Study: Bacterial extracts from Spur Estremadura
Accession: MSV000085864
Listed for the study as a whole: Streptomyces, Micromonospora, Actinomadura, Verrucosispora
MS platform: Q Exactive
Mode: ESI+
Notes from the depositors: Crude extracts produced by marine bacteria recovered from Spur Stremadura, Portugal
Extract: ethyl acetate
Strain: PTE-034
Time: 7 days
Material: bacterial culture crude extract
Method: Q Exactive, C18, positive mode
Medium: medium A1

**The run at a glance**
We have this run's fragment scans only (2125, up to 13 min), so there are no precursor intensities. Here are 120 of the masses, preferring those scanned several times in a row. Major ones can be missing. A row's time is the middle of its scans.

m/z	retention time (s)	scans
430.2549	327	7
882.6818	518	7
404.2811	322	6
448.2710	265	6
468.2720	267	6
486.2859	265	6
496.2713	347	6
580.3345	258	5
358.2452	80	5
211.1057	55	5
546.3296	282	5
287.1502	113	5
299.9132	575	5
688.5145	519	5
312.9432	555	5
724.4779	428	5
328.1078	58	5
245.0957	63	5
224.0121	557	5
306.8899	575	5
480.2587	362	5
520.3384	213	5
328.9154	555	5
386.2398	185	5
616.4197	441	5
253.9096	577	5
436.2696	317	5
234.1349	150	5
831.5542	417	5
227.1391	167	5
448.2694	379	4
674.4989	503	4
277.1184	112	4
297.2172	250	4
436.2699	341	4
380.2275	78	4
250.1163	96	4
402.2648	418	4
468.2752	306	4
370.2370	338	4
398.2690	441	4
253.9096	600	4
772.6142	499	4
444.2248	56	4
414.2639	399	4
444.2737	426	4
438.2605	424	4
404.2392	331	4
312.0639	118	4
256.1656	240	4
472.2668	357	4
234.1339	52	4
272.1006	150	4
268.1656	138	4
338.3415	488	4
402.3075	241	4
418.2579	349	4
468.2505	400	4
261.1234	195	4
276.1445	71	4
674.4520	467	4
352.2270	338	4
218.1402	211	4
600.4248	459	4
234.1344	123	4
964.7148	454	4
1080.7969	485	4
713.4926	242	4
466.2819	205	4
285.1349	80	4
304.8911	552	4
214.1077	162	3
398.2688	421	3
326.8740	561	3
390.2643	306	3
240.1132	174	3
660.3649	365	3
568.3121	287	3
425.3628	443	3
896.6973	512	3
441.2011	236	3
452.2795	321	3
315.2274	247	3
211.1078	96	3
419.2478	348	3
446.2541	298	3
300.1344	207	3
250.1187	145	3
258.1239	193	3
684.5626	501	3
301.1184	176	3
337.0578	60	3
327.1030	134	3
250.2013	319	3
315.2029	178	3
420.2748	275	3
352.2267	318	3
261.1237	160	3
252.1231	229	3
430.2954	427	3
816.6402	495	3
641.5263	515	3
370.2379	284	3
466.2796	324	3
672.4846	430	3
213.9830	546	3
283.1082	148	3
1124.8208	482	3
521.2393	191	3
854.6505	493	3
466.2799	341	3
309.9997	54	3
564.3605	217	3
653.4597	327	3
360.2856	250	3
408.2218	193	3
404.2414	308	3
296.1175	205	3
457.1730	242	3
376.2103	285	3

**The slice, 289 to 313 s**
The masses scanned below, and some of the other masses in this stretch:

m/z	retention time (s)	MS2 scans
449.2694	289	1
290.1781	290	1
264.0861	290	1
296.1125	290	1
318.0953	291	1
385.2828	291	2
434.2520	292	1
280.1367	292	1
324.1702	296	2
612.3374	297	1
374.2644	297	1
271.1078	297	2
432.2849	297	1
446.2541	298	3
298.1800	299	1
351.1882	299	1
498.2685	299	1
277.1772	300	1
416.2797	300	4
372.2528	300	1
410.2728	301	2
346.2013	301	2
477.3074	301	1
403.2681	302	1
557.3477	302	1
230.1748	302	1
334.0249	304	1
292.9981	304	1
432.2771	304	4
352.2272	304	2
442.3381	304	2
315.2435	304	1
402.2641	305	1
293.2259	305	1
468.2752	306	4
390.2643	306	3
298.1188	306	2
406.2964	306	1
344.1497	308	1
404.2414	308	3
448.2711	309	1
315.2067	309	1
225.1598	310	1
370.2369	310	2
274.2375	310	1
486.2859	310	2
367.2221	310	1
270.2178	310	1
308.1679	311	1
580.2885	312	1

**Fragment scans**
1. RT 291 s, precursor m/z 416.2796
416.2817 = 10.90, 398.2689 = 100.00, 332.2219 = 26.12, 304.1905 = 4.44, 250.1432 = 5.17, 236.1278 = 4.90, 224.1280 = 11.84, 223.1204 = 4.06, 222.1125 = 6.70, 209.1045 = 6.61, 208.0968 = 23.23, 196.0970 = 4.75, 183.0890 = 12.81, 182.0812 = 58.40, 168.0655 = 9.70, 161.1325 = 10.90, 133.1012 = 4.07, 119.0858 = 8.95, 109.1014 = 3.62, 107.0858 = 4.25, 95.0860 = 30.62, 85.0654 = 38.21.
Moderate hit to Piericidin-A1-CD, CC=C(C)C(O)C(C)C=C(C)C=CCC(C)=CCc1[nH]c(OC)c(OC)c(=O)c1C; C25H37NO4 as [M+H]+. The formula is firmer than the structure. (Lipids and lipid-like molecules > Prenol lipids).
Peaks: 107.0858 = C8H11+; 109.1014 = C8H13+; 119.0858 = C9H11+; 133.1012 = C10H13+; 161.1325 = C12H17+; 168.0655 = C8H10NO3+; 182.0812 = C9H12NO3+; 196.0970 = C10H14NO3+; 208.0968 = C11H14NO3+; 222.1125 = C12H16NO3+; 224.1280 = C12H18NO3+; 236.1278 = C13H18NO3+; 250.1432 = C14H20NO3+; 304.1905 = C18H26NO3+; 332.2219 = C20H30NO3+ (loss of C5H8O); 398.2689 = C25H36NO3+ (loss of H2O); 416.2817 = precursor

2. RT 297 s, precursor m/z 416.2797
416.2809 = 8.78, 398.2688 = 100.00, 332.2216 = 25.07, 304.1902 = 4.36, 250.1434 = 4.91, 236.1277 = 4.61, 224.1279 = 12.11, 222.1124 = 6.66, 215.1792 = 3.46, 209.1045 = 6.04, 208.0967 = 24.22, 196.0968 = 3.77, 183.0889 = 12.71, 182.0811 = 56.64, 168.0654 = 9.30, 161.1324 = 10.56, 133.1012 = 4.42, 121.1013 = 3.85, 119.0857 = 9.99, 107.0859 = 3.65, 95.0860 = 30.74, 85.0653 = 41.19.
Formula C25H37NO4, ion [M+H]+. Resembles Piericidin-A1-CD (O=c1c(C)c(CC=C(C)CC=CC(C)=CC(C)C(O)C(C)=CC)[nH]c(OC)c1OC) but not peak for peak; possibly an isomer. (Prenol lipids).
Peaks: 107.0859 = C8H11+; 119.0857 = C9H11+; 121.1013 = C9H13+; 133.1012 = C10H13+; 161.1324 = C12H17+; 168.0654 = C8H10NO3+; 182.0811 = C9H12NO3+; 196.0968 = C10H14NO3+; 208.0967 = C11H14NO3+; 215.1792 = C16H23+; 222.1124 = C12H16NO3+; 224.1279 = C12H18NO3+; 236.1277 = C13H18NO3+; 250.1434 = C14H20NO3+; 304.1902 = C18H26NO3+; 332.2216 = C20H30NO3+ (loss of C5H8O); 398.2688 = C25H36NO3+ (loss of H2O); 416.2809 = precursor

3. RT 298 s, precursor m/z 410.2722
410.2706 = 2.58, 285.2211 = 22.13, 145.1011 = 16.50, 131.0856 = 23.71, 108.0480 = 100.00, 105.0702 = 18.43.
Likely formula C23H39NO3S ([M+H]+, ion C23H40NO3S+).
Peaks: 105.0702 = C8H9+; 108.0480 = C3H10NOS+; 131.0856 = C10H11+; 145.1011 = C11H13+; 285.2211 = C20H29O+; 410.2706 = precursor

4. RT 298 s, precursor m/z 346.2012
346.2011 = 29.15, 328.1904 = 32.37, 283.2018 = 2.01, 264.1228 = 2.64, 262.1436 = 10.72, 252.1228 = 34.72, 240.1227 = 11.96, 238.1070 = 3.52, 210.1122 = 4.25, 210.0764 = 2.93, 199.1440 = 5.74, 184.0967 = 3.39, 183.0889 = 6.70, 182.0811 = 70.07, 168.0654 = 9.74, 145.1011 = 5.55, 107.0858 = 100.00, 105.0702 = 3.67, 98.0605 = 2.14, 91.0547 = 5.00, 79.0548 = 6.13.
The ion is C20H28NO4+.
Peaks: 79.0548 = C6H7+; 91.0547 = C7H7+; 107.0858 = C8H11+; 145.1011 = C11H13+; 168.0654 = C8H10NO3+; 182.0811 = C9H12NO3+; 210.1122 = C11H16NO3+; 240.1227 = C12H18NO4+; 252.1228 = C13H18NO4+ (loss of C7H10); 262.1436 = C15H20NO3+ (loss of C5H8O); 328.1904 = C20H26NO3+ (loss of H2O); 346.2011 = precursor

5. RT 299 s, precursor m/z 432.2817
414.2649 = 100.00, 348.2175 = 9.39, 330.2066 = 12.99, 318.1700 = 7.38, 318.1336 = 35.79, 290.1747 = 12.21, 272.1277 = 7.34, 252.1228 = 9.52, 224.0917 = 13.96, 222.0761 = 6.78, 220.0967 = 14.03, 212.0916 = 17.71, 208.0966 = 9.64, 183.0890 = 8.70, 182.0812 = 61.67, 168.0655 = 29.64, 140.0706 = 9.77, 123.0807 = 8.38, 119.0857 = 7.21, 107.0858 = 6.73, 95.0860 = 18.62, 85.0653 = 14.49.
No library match. Formula: undetermined. By mass alone: 119.0857 C9H11+, 107.0858 C8H11+, 95.0860 C7H11+, 85.0653 C5H9O+.

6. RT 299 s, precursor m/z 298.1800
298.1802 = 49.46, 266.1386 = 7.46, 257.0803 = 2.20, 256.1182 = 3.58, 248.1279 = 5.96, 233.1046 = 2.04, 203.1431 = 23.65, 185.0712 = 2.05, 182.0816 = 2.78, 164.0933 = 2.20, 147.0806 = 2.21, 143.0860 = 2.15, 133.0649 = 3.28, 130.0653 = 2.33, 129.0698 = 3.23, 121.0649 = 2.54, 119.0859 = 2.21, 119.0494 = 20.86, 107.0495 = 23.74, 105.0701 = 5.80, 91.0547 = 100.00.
The ion is C19H24NO2+.
Peaks: 91.0547 = C7H7+; 105.0701 = C8H9+; 107.0495 = C7H7O+; 119.0494 = C8H7O+; 203.1431 = C14H19O+ (loss of C5H5NO); 298.1802 = precursor

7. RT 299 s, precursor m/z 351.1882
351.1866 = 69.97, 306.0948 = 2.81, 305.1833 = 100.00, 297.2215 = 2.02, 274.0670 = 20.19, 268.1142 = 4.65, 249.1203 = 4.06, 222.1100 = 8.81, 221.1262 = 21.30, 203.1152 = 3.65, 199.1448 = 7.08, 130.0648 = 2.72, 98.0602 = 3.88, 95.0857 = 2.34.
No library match. Formula candidates: C13H27N4O7+ 0.30. Mass differences fit CH2O2 to 305.1833.

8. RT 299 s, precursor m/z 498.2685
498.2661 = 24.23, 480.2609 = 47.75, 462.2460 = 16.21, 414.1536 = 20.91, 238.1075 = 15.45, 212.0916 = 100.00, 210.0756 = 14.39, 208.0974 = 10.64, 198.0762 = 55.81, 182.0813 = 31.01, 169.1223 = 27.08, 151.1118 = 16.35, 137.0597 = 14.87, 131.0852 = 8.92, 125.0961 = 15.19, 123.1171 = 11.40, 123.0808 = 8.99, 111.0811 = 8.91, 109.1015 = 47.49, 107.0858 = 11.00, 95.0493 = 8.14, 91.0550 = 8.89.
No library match. Formula candidates: C25H40NO9+ 0.77. Under C25H40NO9+: assigned product ions: 480.2609 C25H38NO8+, 238.1075 C12H16NO4+, 212.0916 C10H14NO4+, 210.0756 C10H12NO4+, 208.0974 C11H14NO3+, 198.0762 C9H12NO4+, 182.0813 C9H12NO3+, 169.1223 C10H17O2+, 151.1118 C10H15O+, 137.0597 C8H9O2+, 131.0852 C10H11+, 125.0961 C8H13O+, 123.1171 C9H15+, 123.0808 C8H11O+, 111.0811 C7H11O+, 109.1015 C8H13+, 107.0858 C8H11+, 95.0493 C6H7O+, 91.0550 C7H7+. Mass differences fit 2 H2O to 462.2460.

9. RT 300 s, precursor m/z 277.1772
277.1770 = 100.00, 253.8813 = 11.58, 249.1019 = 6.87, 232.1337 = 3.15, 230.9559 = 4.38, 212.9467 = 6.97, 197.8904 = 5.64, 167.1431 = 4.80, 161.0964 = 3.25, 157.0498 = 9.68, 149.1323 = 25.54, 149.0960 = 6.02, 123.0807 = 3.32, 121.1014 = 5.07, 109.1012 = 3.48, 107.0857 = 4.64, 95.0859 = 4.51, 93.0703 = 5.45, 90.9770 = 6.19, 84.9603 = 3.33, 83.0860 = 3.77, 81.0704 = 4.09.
The ion is C15H26NaO3+. Another ion of the same compound would help confirm this.
Peaks: 81.0704 = C6H9+; 83.0860 = C6H11+; 93.0703 = C7H9+; 95.0859 = C7H11+; 107.0857 = C8H11+; 109.1012 = C8H13+; 121.1014 = C9H13+; 123.0807 = C8H11O+; 149.0960 = C10H13O+; 149.1323 = C11H17+; 167.1431 = C11H19O+; 277.1770 = precursor

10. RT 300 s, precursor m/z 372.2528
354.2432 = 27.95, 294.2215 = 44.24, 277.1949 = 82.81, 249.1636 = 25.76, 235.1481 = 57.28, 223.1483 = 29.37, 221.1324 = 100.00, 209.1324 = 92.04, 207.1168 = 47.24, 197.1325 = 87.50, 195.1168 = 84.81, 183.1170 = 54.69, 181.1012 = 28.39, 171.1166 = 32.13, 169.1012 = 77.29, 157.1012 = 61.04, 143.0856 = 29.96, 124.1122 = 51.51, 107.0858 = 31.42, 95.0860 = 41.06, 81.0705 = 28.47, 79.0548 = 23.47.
The ion is C23H34NO3+.
Peaks: 79.0548 = C6H7+; 81.0705 = C6H9+; 95.0860 = C7H11+; 107.0858 = C8H11+; 124.1122 = C8H14N+; 143.0856 = C11H11+; 157.1012 = C12H13+; 169.1012 = C13H13+; 171.1166 = C13H15+; 181.1012 = C14H13+; 183.1170 = C14H15+; 195.1168 = C15H15+; 197.1325 = C15H17+; 209.1324 = C16H17+; 223.1483 = C17H19+; 277.1949 = C21H25+; 294.2215 = C21H28N+ (loss of C2H6O3); 354.2432 = C23H32NO2+ (loss of H2O)

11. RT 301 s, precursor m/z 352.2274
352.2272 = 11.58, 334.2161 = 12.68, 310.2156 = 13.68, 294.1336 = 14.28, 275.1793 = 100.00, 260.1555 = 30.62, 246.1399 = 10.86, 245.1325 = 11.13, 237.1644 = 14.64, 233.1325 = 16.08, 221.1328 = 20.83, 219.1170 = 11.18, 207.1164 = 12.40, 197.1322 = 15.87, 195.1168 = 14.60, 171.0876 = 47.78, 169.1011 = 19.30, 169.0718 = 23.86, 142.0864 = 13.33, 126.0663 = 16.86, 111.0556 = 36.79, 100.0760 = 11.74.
The ion is C23H30NO2+.
Peaks: 100.0760 = C5H10NO+; 142.0864 = C7H12NO2+; 169.1011 = C13H13+; 195.1168 = C15H15+; 197.1322 = C15H17+; 207.1164 = C16H15+; 219.1170 = C17H15+; 221.1328 = C17H17+; 233.1325 = C18H17+; 237.1644 = C18H21+; 246.1399 = C19H18+•; 260.1555 = C20H20+•; 275.1793 = C21H23+ (loss of C2H7NO2); 310.2156 = C21H28NO+ (loss of C2H2O); 334.2161 = C23H28NO+ (loss of H2O); 352.2272 = precursor

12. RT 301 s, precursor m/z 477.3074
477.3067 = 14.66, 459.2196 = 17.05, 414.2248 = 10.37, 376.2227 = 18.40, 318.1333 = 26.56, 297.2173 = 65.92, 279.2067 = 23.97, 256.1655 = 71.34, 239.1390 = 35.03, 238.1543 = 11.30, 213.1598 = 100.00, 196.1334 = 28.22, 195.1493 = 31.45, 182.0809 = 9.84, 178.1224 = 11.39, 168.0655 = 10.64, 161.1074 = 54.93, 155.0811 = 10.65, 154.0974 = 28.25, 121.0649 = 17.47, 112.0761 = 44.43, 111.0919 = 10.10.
Tentative composition C25H41N4O5+.
Peaks: 111.0919 = C6H11N2+; 112.0761 = C6H10NO+; 121.0649 = C8H9O+; 154.0974 = C7H12N3O+; 155.0811 = C7H11N2O2+; 161.1074 = C10H13N2+; 168.0655 = C8H10NO3+; 178.1224 = C11H16NO+; 182.0809 = C9H12NO3+; 195.1493 = C11H19N2O+; 196.1334 = C11H18NO2+; 213.1598 = C11H21N2O2+; 238.1543 = C12H20N3O2+; 239.1390 = C12H19N2O3+; 256.1655 = C12H22N3O3+; 279.2067 = C16H27N2O2+; 297.2173 = C16H29N2O3+; 318.1333 = C17H20NO5+; 376.2227 = C20H30N3O4+; 477.3067 = precursor

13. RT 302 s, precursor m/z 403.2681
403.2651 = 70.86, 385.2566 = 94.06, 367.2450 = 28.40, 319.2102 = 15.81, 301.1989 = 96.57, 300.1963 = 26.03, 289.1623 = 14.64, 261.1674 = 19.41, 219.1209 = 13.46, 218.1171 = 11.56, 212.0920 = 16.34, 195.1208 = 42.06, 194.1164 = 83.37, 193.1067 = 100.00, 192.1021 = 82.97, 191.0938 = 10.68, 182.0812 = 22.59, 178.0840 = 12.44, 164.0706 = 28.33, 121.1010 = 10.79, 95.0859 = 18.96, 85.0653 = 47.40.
Tentative composition C24H36NO4+. The selected precursor is its M+1 isotope peak.

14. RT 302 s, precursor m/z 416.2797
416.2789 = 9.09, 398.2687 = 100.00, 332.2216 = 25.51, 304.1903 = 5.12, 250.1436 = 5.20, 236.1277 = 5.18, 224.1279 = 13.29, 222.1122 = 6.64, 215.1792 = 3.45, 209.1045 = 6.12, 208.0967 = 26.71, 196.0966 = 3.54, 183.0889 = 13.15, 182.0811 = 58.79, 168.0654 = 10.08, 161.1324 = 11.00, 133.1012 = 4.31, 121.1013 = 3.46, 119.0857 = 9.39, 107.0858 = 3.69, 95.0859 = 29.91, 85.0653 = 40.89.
[M+H]+ of C25H37NO4. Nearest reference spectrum Piericidin-A1-CD, CC=C(C)C(O)C(C)C=C(C)C=CCC(C)=CCc1[nH]c(OC)c(OC)c(=O)c1C; the fit is partial, so an isomer is as likely. Class: Lipids and lipid-like molecules > Prenol lipids.
Peaks: 107.0858 = C8H11+; 119.0857 = C9H11+; 121.1013 = C9H13+; 133.1012 = C10H13+; 161.1324 = C12H17+; 168.0654 = C8H10NO3+; 182.0811 = C9H12NO3+; 196.0966 = C10H14NO3+; 208.0967 = C11H14NO3+; 215.1792 = C16H23+; 222.1122 = C12H16NO3+; 224.1279 = C12H18NO3+; 236.1277 = C13H18NO3+; 250.1436 = C14H20NO3+; 304.1903 = C18H26NO3+; 332.2216 = C20H30NO3+ (loss of C5H8O); 398.2687 = C25H36NO3+ (loss of H2O); 416.2789 = precursor

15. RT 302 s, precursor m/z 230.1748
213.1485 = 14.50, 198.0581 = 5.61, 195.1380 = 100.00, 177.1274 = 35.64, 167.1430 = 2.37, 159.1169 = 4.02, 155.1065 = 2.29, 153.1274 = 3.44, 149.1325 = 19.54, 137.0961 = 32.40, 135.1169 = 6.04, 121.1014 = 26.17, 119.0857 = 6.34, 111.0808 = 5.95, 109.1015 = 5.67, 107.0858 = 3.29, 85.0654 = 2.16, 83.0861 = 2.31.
Likely formula C12H20O3 ([M+NH4]+, ion C12H24NO3+). Class: Lactones.
Peaks: 109.1015 = C8H13+; 111.0808 = C7H11O+; 119.0857 = C9H11+; 121.1014 = C9H13+; 135.1169 = C10H15+; 137.0961 = C9H13O+; 149.1325 = C11H17+; 159.1169 = C12H15+; 177.1274 = C12H17O+ (loss of 2 H2O + NH3); 195.1380 = C12H19O2+ (loss of H2O + NH3); 213.1485 = C12H21O3+ (loss of NH3)

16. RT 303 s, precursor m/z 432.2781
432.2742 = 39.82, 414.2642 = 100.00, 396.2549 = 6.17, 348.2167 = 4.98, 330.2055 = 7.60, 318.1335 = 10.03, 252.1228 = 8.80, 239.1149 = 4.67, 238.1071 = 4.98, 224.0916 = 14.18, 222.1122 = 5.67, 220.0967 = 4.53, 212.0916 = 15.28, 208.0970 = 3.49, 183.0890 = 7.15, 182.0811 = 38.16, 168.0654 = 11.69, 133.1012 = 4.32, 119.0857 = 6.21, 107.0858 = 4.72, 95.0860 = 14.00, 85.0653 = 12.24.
Likely formula C25H37NO5 ([M+H]+, ion C25H38NO5+). Class: Prenol lipids.
Peaks: 85.0653 = C5H9O+; 95.0860 = C7H11+; 107.0858 = C8H11+; 119.0857 = C9H11+; 133.1012 = C10H13+; 168.0654 = C8H10NO3+; 182.0811 = C9H12NO3+; 212.0916 = C10H14NO4+; 220.0967 = C12H14NO3+; 222.1122 = C12H16NO3+; 224.0916 = C11H14NO4+; 238.1071 = C12H16NO4+; 252.1228 = C13H18NO4+; 318.1335 = C17H20NO5+; 330.2055 = C20H28NO3+; 348.2167 = C20H30NO4+ (loss of C5H8O); 396.2549 = C25H34NO3+ (loss of 2 H2O); 414.2642 = C25H36NO4+ (loss of H2O); 432.2742 = precursor

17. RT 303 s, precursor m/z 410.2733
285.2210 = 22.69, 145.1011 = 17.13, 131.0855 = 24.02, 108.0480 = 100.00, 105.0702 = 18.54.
Likely formula C23H39NO3S ([M+H]+, ion C23H40NO3S+). Class: Steroids and steroid derivatives.
Peaks: 105.0702 = C8H9+; 108.0480 = C3H10NOS+; 131.0855 = C10H11+; 145.1011 = C11H13+; 285.2210 = C20H29O+

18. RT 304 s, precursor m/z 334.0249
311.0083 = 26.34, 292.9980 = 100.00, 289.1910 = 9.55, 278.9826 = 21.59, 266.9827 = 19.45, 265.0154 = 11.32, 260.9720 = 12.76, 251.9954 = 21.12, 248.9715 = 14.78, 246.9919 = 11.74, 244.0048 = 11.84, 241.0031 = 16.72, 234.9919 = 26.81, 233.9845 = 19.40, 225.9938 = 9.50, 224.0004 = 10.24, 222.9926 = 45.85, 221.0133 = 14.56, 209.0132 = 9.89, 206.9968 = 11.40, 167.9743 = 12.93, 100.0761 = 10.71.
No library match. Formula candidates: C13H14Cl2NO5+ 0.18. By mass alone: 100.0761 C5H10NO+.

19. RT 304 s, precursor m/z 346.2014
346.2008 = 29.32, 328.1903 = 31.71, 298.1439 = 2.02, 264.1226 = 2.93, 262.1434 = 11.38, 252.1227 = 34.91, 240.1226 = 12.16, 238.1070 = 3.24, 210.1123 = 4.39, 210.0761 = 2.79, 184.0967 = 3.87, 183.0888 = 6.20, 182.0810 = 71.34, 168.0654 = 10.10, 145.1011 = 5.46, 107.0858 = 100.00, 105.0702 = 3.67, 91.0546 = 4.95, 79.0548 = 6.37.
The ion is C20H28NO4+.
Peaks: 79.0548 = C6H7+; 91.0546 = C7H7+; 107.0858 = C8H11+; 145.1011 = C11H13+; 168.0654 = C8H10NO3+; 182.0810 = C9H12NO3+; 210.1123 = C11H16NO3+; 240.1226 = C12H18NO4+; 252.1227 = C13H18NO4+ (loss of C7H10); 262.1434 = C15H20NO3+ (loss of C5H8O); 328.1903 = C20H26NO3+ (loss of H2O); 346.2008 = precursor

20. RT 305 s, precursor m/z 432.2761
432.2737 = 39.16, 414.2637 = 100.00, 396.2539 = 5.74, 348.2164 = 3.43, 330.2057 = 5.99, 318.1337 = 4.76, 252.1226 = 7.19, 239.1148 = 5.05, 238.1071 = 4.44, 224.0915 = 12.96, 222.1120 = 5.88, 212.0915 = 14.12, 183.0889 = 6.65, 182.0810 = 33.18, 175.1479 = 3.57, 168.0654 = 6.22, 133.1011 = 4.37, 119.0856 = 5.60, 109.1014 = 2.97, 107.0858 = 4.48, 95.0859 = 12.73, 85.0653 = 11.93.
Likely formula C25H37NO5 ([M+H]+, ion C25H38NO5+). Class: Prenol lipids.
Peaks: 85.0653 = C5H9O+; 95.0859 = C7H11+; 107.0858 = C8H11+; 119.0856 = C9H11+; 133.1011 = C10H13+; 168.0654 = C8H10NO3+; 182.0810 = C9H12NO3+; 212.0915 = C10H14NO4+; 222.1120 = C12H16NO3+; 224.0915 = C11H14NO4+; 238.1071 = C12H16NO4+; 252.1226 = C13H18NO4+; 318.1337 = C17H20NO5+; 330.2057 = C20H28NO3+; 396.2539 = C25H34NO3+ (loss of 2 H2O); 414.2637 = C25H36NO4+ (loss of H2O); 432.2737 = precursor

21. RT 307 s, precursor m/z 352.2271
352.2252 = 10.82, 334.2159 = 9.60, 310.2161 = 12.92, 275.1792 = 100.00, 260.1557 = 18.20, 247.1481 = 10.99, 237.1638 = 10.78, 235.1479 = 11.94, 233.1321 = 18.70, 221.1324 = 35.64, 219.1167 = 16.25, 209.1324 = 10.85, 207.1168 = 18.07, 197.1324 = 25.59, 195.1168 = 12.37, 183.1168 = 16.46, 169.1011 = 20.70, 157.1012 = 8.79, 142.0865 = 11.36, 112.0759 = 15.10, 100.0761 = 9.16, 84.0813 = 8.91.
The ion is C23H30NO2+.
Peaks: 84.0813 = C5H10N+; 100.0761 = C5H10NO+; 112.0759 = C6H10NO+; 142.0865 = C7H12NO2+; 157.1012 = C12H13+; 169.1011 = C13H13+; 183.1168 = C14H15+; 195.1168 = C15H15+; 197.1324 = C15H17+; 207.1168 = C16H15+; 209.1324 = C16H17+; 219.1167 = C17H15+; 221.1324 = C17H17+; 233.1321 = C18H17+; 235.1479 = C18H19+; 237.1638 = C18H21+; 247.1481 = C19H19+; 260.1557 = C20H20+•; 275.1792 = C21H23+ (loss of C2H7NO2); 310.2161 = C21H28NO+ (loss of C2H2O); 334.2159 = C23H28NO+ (loss of H2O); 352.2252 = precursor

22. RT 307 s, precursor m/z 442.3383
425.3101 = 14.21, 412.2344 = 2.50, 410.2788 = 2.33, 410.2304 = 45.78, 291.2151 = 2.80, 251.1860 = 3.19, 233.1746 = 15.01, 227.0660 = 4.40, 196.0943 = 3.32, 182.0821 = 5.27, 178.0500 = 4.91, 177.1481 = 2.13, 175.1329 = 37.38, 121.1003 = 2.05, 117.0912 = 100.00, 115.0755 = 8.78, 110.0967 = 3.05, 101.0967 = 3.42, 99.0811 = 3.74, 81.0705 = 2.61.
[M+NH4]+ of C21H44O8, probably PPG (7), CC(O)COC(C)COC(C)COC(C)COC(C)COC(C)COC(C)CO. Class: Organooxygen compounds.
Peaks: 115.0755 = C6H11O2+; 117.0912 = C6H13O2+; 175.1329 = C9H19O3+; 182.0821 = C9H12NO3+; 233.1746 = C12H25O4+; 425.3101 = C21H45O8+ (loss of NH3)
Structure candidates for C21H44O8 [M+NH4]+, most likely first: PPG (7), CC(O)COC(C)COC(C)COC(C)COC(C)COC(C)COC(C)CO (0.73); CC(O)COCC(C)OCC(C)OCC(C)OCC(C)OCC(C)OCC(C)O (0.04); none of these (0.23)

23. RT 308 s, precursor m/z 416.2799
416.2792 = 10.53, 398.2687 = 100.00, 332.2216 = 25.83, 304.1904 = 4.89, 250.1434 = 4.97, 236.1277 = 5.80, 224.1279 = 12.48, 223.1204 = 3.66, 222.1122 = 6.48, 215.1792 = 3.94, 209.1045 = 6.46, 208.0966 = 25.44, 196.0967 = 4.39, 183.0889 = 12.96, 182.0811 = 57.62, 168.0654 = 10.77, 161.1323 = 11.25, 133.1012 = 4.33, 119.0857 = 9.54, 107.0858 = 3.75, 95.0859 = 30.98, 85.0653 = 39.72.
Level 3: C25H37NO4 | [M+H]+ | Piericidin-A1-CD or isomer | c1(OC)c(OC)[nH]c(CC=C(C)CC=CC(C)=CC(C)C(O)C(C)=CC)c(C)c1=O.
Peaks: 107.0858 = C8H11+; 119.0857 = C9H11+; 133.1012 = C10H13+; 161.1323 = C12H17+; 168.0654 = C8H10NO3+; 182.0811 = C9H12NO3+; 196.0967 = C10H14NO3+; 208.0966 = C11H14NO3+; 215.1792 = C16H23+; 222.1122 = C12H16NO3+; 224.1279 = C12H18NO3+; 236.1277 = C13H18NO3+; 250.1434 = C14H20NO3+; 304.1904 = C18H26NO3+; 332.2216 = C20H30NO3+ (loss of C5H8O); 398.2687 = C25H36NO3+ (loss of H2O); 416.2792 = precursor

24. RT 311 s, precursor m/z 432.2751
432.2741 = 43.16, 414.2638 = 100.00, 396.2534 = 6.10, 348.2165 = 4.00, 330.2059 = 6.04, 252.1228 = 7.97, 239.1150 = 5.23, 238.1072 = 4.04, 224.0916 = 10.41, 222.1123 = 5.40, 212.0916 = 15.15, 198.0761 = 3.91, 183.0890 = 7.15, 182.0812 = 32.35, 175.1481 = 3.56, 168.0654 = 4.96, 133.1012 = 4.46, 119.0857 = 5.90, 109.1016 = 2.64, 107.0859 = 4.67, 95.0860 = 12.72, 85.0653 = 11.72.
Likely formula C25H37NO5 ([M+H]+, ion C25H38NO5+). Class: Prenol lipids.
Peaks: 85.0653 = C5H9O+; 95.0860 = C7H11+; 107.0859 = C8H11+; 119.0857 = C9H11+; 133.1012 = C10H13+; 168.0654 = C8H10NO3+; 182.0812 = C9H12NO3+; 212.0916 = C10H14NO4+; 222.1123 = C12H16NO3+; 224.0916 = C11H14NO4+; 238.1072 = C12H16NO4+; 252.1228 = C13H18NO4+; 330.2059 = C20H28NO3+; 396.2534 = C25H34NO3+ (loss of 2 H2O); 414.2638 = C25H36NO4+ (loss of H2O); 432.2741 = precursor

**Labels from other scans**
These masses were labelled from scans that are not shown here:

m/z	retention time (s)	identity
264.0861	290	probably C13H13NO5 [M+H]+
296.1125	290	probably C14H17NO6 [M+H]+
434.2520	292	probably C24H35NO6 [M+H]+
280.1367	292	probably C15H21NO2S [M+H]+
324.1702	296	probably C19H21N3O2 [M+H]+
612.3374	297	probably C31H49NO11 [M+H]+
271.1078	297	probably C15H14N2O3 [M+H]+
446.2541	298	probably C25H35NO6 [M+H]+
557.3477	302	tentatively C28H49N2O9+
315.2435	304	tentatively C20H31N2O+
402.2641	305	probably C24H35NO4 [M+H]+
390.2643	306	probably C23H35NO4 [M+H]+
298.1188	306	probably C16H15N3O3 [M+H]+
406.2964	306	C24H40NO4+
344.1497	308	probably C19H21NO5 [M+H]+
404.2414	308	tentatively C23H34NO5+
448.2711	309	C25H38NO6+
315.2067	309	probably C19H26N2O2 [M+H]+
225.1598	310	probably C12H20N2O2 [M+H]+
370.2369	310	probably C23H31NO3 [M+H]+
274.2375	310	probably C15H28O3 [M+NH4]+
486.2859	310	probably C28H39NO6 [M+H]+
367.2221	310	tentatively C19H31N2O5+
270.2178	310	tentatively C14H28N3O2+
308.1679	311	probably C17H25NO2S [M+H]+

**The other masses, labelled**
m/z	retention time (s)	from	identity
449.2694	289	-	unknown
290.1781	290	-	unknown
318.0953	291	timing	probably [M+Na]+ of the molecule that gives 296.1125 (C14H17NO6)
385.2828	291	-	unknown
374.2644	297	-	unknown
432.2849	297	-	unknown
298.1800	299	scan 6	C19H24NO2+
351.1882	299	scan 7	unknown
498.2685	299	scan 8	unknown
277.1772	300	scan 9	probably C15H26NaO3+
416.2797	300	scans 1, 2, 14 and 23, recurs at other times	tentatively Piericidin-A1-CD or an isomer, C25H37NO4 [M+H]+ (perhaps background, or a peak's tail)
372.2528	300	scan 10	C23H34NO3+
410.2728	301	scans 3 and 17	probably C23H39NO3S [M+H]+
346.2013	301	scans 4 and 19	C20H28NO4+
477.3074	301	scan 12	tentatively C25H41N4O5+
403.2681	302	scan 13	perhaps an isotope peak of C24H36NO4+
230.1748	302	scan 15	probably C12H20O3 [M+NH4]+
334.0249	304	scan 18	unknown
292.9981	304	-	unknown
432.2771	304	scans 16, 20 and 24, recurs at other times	probably C25H37NO5 [M+H]+ (perhaps background, or a peak's tail)
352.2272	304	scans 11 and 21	C23H30NO2+
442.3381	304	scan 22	likely PPG (7), C21H44O8 [M+NH4]+, usually a lab contaminant
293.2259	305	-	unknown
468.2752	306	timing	probably [M+H-H2O]+ of the molecule that gives 486.2859 (C28H39NO6)
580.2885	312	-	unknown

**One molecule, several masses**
- At 290 s, 2 masses probably come from one molecule, C14H17NO6: 296.1125 [M+H]+ and 318.0953 [M+Na]+.
- At 310 s, 2 masses probably come from one molecule, C28H39NO6: 486.2859 [M+H]+ and 468.2752 [M+H-H2O]+.